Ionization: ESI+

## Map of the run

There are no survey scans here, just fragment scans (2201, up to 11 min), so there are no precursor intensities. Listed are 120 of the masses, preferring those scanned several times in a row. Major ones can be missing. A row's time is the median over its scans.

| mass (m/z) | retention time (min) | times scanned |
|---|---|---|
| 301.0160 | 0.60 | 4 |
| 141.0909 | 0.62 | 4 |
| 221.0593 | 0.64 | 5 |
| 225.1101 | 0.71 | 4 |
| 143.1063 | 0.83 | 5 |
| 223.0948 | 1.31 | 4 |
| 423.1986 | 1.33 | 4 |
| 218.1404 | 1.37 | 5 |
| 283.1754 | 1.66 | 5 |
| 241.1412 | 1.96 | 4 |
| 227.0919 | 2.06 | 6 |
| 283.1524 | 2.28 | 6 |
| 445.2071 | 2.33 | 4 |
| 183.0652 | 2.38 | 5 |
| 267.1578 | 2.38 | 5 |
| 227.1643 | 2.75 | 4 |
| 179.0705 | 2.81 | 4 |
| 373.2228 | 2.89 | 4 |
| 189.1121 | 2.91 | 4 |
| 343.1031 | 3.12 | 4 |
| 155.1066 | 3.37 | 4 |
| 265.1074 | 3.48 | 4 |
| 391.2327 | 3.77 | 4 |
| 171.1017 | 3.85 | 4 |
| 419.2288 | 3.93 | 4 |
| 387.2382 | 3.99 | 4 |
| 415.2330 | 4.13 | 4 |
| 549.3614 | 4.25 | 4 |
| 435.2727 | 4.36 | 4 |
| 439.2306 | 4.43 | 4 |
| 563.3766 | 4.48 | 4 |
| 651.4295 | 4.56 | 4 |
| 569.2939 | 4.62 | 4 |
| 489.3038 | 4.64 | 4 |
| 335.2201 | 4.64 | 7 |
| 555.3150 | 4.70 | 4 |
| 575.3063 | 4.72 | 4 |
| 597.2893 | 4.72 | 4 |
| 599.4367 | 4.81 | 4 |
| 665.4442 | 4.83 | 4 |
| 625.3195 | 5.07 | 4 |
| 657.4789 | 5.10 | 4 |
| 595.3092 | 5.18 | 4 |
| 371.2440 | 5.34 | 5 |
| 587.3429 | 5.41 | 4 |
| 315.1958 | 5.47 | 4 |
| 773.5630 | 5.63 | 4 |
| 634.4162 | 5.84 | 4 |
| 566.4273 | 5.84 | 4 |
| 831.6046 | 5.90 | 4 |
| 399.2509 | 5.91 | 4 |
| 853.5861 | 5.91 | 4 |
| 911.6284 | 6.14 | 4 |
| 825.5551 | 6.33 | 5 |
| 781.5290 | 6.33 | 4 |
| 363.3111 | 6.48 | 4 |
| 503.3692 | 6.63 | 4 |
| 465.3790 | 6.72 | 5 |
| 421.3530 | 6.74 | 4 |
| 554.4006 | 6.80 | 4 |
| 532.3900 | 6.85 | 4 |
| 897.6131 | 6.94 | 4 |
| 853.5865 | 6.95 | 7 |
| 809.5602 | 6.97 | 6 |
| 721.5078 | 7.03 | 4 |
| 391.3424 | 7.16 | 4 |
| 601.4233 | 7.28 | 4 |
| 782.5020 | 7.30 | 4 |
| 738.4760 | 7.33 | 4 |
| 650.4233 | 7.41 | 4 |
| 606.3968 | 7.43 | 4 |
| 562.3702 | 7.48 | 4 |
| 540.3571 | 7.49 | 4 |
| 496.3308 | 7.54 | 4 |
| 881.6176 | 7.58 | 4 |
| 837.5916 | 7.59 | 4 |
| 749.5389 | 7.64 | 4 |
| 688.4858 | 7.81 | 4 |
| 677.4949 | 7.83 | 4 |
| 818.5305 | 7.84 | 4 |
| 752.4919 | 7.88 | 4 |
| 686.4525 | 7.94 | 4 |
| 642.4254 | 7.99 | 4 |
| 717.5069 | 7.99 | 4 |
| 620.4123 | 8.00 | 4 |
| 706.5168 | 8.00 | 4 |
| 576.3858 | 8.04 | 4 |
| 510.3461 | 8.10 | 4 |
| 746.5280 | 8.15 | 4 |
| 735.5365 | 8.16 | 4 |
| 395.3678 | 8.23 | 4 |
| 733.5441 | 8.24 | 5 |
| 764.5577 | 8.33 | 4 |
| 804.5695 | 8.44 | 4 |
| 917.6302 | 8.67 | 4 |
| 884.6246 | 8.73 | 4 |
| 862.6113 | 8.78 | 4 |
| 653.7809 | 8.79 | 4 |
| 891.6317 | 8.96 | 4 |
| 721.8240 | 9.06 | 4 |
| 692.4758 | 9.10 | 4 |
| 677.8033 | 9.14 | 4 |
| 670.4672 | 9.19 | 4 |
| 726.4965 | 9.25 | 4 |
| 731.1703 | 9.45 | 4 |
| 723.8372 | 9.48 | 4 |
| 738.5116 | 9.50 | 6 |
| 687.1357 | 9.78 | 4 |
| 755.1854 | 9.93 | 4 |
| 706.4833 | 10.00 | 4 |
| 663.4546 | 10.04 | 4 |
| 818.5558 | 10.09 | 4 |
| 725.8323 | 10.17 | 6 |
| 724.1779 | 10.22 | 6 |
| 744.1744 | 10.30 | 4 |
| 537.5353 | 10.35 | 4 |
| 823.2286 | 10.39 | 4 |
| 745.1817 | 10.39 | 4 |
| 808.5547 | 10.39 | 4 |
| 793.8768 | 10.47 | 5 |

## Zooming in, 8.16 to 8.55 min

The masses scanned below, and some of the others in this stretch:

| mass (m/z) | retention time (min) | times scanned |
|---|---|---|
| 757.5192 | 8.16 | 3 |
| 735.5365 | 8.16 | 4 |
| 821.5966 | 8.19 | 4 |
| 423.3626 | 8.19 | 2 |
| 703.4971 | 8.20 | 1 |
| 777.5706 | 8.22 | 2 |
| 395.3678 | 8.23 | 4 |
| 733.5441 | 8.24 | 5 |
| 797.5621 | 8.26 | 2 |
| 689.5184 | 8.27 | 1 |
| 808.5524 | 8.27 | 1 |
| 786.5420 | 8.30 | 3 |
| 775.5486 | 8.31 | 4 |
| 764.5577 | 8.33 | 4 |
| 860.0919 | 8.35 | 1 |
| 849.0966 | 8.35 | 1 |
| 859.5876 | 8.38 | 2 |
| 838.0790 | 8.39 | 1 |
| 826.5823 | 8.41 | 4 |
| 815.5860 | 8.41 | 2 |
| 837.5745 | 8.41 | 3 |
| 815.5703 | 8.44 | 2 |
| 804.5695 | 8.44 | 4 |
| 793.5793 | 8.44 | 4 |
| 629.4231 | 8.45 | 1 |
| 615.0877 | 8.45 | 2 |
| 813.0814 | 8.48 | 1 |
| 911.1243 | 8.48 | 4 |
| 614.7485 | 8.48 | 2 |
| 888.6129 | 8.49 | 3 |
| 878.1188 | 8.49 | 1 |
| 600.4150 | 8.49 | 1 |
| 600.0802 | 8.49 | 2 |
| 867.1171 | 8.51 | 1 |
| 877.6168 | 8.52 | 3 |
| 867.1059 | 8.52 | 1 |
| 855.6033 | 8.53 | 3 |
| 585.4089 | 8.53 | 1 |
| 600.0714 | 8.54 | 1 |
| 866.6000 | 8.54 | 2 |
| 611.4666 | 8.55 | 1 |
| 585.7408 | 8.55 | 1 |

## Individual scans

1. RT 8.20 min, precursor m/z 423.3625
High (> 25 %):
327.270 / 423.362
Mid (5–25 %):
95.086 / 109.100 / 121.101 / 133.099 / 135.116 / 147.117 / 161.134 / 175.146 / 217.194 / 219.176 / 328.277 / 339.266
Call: Likely formula C30H46O ([M+H]+, ion C30H47O+).

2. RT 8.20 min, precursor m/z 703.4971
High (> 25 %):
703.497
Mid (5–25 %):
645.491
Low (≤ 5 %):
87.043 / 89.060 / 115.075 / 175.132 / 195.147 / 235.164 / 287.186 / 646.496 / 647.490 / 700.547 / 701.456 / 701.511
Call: Best ion formula, uncertain: C36H72NaO11+.
Annotated peaks: m/z 703.497 C36H72NaO11+ precursor; m/z 175.132 C9H19O3+; m/z 115.075 C6H11O2+; m/z 89.060 C4H9O2+
Chance of each structure for C36H72O11 [M+Na]+: CCCCCCCCCCCCCCCCCCOCCOCCOCCOCCOCCOCCOCCOCCOCC(=O)O (0.51); something else (0.49)

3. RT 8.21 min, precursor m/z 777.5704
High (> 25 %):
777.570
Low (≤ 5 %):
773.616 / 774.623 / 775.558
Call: Composition C40H82NaO12+; not identified further. This ion alone may not settle the call.

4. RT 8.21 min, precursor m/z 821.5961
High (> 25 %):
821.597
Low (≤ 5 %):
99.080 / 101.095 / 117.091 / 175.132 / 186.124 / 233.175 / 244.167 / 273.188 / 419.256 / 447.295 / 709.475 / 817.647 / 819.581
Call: Best ion formula, uncertain: C42H86NaO13+. This ion alone may not settle the call.
Annotated peaks: m/z 821.597 C42H86NaO13+ precursor; m/z 447.295 C23H43O8+; m/z 233.175 C12H25O4+; m/z 175.132 C9H19O3+; m/z 117.091 C6H13O2+; m/z 101.095 C6H13O+; m/z 99.080 C6H11O+

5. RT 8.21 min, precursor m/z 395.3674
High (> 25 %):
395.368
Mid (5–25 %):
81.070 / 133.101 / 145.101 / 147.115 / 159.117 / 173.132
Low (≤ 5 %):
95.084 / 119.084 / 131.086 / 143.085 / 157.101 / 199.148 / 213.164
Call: Best ion formula, uncertain: C29H47+. Likely class: Steroids and steroid derivatives.
Annotated peaks: m/z 395.368 C29H47+ precursor; m/z 199.148 C15H19+; m/z 173.132 C13H17+; m/z 159.117 C12H15+; m/z 157.101 C12H13+; m/z 145.101 C11H13+; m/z 143.085 C11H11+; m/z 133.101 C10H13+; m/z 131.086 C10H11+; m/z 95.084 C7H11+; m/z 81.070 C6H9+
Chance of each structure: Ikshusterol, CCC(CCC(C)C1CCC2C3C(O)C=C4CC(O)CCC4(C)C3CCC12C)C(C)C as [M+H-2H2O]+ (0.19); Stigmast-4-ene-3,6-diol, CCC(CCC(C)C1CCC2C3CC(O)C4=CC(O)CCC4(C)C3CCC12C)C(C)C as [M+H-2H2O]+ (0.04); CCC(CCC(C)C1CCC2C3C=CC4=CC=CCC4(C)C3CCC12C)C(C)C as [M+H]+ (0.04); something else (0.73)

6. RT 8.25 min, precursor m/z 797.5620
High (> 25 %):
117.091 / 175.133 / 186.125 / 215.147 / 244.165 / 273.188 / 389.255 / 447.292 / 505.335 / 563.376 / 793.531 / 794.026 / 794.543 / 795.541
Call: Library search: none. No confident formula. Small ions: 117.091 C6H13O2+.

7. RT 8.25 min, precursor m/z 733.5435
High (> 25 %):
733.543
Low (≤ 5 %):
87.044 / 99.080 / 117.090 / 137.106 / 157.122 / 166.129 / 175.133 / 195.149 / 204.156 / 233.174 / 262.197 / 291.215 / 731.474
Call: Composition C38H78NaO11+; not identified further. This ion alone may not settle the call.

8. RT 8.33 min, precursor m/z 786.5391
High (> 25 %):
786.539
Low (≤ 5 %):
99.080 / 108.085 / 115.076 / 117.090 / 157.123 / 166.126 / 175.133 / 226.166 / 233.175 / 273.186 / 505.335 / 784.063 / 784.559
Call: Best ion formula, uncertain: C46H77NO7P+. A better scan would help confirm this.

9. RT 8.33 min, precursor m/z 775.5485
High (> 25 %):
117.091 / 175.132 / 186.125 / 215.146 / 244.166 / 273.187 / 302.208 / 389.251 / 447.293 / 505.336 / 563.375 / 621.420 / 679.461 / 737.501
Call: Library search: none. No confident formula. Small ions: 117.091 C6H13O2+.

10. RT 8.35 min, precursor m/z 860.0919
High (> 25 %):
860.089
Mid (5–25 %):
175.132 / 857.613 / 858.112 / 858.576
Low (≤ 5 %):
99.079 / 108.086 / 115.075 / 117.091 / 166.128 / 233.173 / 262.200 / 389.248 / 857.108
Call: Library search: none. No confident formula. Small ions: 117.091 C6H13O2+.

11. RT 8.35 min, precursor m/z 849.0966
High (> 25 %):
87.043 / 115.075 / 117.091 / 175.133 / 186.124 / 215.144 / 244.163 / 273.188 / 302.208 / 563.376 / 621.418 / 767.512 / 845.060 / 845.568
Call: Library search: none. No confident formula. Small ions: 117.091 C6H13O2+.

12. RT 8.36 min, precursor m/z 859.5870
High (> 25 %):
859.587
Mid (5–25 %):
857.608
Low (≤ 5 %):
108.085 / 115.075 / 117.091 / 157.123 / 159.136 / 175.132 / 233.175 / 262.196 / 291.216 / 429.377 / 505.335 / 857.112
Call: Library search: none. No confident formula. Small ions: 157.123 C9H17O2+, 117.091 C6H13O2+, 115.075 C6H11O2+.

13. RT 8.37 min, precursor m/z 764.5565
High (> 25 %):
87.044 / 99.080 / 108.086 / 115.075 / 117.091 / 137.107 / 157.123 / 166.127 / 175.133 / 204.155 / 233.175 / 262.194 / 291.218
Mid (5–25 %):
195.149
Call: Tentatively the lipid PC O-36:6 (C44H78NO7P, [M+H]+). A better scan would help confirm this.
Annotated peaks: m/z 291.218 C18H29NO2+•; m/z 233.175 C12H25O4+; m/z 175.133 C9H19O3+; m/z 117.091 C6H13O2+; m/z 115.075 C6H11O2+; m/z 99.080 C6H11O+; m/z 87.044 C4H7O2+

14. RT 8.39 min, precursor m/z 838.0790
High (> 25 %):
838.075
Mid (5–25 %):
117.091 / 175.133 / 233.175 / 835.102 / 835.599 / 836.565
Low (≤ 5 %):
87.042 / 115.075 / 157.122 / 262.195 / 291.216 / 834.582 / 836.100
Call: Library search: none. No confident formula. Small ions: 157.122 C9H17O2+, 115.075 C6H11O2+.

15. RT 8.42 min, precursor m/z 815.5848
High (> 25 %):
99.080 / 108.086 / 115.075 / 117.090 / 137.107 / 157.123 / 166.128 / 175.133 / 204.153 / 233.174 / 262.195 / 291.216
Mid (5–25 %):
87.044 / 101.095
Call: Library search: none. No confident formula. Small ions: 157.123 C9H17O2+, 137.107 C8H13N2+, 115.075 C6H11O2+, 87.044 C4H7O2+.

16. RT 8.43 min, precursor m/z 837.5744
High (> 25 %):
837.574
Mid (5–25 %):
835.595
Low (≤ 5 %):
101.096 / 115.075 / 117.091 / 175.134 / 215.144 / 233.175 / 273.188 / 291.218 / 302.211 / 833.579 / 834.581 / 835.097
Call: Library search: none. No confident formula. Small ions: 117.091 C6H13O2+, 115.075 C6H11O2+, 101.096 C6H13O+.

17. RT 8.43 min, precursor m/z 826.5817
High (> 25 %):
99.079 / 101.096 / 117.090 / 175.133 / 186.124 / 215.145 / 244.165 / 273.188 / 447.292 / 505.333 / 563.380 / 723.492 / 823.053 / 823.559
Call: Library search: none. No confident formula. Small ions: 101.096 C6H13O+.

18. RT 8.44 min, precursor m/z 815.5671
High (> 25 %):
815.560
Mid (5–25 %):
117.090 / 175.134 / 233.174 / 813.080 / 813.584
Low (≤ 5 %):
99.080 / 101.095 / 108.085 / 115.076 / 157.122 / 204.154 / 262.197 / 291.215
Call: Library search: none. No confident formula. Small ions: 157.122 C9H17O2+, 115.076 C6H11O2+, 99.080 C6H11O+.

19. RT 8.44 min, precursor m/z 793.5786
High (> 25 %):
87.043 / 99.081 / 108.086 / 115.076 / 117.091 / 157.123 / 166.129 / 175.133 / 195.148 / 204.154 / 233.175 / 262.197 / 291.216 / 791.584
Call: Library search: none. No confident formula. Small ions: 117.091 C6H13O2+.

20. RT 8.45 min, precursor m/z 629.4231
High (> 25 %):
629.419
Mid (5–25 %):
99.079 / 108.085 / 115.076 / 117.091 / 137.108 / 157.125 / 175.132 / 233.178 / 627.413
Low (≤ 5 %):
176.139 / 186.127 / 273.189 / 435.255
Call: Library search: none. No confident formula. Small ions: 137.108 C8H13N2+, 117.091 C6H13O2+.

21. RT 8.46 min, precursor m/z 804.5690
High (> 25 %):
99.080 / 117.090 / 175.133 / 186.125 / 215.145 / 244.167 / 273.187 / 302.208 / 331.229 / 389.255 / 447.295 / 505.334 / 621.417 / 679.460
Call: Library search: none. No confident formula.

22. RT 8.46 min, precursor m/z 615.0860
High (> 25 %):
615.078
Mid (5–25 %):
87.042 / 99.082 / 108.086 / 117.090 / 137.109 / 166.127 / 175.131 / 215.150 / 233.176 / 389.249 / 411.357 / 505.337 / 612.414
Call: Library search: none. No confident formula.

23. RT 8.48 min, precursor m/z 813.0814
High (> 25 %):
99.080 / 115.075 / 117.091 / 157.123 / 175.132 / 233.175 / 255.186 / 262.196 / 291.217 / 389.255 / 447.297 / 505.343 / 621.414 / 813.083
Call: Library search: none. No confident formula. Small ions: 117.091 C6H13O2+, 99.080 C6H11O+.

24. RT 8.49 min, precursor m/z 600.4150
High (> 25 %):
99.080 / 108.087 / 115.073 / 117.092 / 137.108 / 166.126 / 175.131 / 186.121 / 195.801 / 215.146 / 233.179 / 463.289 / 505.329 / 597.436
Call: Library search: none. No confident formula. Small ions: 137.108 C8H13N2+.

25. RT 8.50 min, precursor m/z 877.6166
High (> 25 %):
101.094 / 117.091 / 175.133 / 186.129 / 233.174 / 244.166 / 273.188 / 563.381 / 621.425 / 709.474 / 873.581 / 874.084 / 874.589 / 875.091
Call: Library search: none. No confident formula.

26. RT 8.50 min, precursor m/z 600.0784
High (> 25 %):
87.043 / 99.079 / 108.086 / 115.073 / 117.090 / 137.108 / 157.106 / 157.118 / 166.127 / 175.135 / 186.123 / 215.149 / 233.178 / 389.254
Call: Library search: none. No confident formula. Small ions: 137.108 C8H13N2+.

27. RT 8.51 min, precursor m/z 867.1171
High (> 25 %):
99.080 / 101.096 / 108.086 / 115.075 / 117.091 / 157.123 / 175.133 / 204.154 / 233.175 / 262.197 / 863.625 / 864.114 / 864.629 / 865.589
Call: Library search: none. No confident formula. Small ions: 117.091 C6H13O2+, 99.080 C6H11O+.

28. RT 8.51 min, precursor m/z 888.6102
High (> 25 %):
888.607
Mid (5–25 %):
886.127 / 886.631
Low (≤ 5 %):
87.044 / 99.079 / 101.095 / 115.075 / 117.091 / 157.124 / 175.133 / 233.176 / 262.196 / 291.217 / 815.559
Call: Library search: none. No confident formula. Small ions: 115.075 C6H11O2+, 87.044 C4H7O2+.

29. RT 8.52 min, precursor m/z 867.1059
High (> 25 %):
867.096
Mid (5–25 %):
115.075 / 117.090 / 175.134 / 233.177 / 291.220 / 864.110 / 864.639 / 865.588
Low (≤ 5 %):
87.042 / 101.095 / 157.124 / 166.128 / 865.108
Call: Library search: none. No confident formula. Small ions: 115.075 C6H11O2+.

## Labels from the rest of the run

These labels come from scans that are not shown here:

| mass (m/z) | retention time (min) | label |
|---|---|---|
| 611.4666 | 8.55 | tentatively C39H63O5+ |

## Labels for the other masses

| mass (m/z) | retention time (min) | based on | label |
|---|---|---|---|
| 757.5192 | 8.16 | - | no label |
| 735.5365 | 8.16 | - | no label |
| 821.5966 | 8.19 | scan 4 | tentatively C42H86NaO13+, in a PEG-type series, so probably a contaminant |
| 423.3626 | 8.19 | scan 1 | probably C30H46O [M+H]+ |
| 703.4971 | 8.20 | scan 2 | tentatively C36H72NaO11+ |
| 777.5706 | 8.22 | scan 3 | probably C40H82NaO12+, in a PEG-type series, so probably a contaminant |
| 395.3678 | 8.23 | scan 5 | tentatively C29H47+ |
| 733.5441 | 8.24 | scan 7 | probably C38H78NaO11+, in a PEG-type series, so probably a contaminant |
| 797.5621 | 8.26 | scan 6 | no label |
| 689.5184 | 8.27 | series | probably a PEG-type polymer or detergent, in a series with steps of C2H4O |
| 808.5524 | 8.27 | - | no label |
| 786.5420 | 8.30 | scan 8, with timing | tentatively C46H77NO7P+, though it may just be [M+Na]+ of the molecule that gives 764.5577 (tentatively PC O-36:6) |
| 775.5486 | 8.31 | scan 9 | no label |
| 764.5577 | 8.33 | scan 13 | tentatively PC O-36:6, C44H78NO7P [M+H]+ |
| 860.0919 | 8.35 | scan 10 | no label |
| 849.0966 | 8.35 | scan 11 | no label |
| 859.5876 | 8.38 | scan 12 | no label |
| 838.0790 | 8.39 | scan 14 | no label |
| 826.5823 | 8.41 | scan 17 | no label |
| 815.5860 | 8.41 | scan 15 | no label |
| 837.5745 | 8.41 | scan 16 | no label |
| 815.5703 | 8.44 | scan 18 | no label |
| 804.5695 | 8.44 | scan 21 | no label |
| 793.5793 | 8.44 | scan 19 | no label |
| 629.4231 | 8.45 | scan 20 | no label |
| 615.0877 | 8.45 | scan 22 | no label |
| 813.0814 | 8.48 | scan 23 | no label |
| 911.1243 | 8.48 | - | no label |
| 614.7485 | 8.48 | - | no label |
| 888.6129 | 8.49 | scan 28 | no label |
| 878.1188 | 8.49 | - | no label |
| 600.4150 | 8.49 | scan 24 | no label |
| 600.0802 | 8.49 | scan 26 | no label |
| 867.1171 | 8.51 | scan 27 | no label |
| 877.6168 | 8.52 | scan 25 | no label |
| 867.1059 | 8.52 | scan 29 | no label |
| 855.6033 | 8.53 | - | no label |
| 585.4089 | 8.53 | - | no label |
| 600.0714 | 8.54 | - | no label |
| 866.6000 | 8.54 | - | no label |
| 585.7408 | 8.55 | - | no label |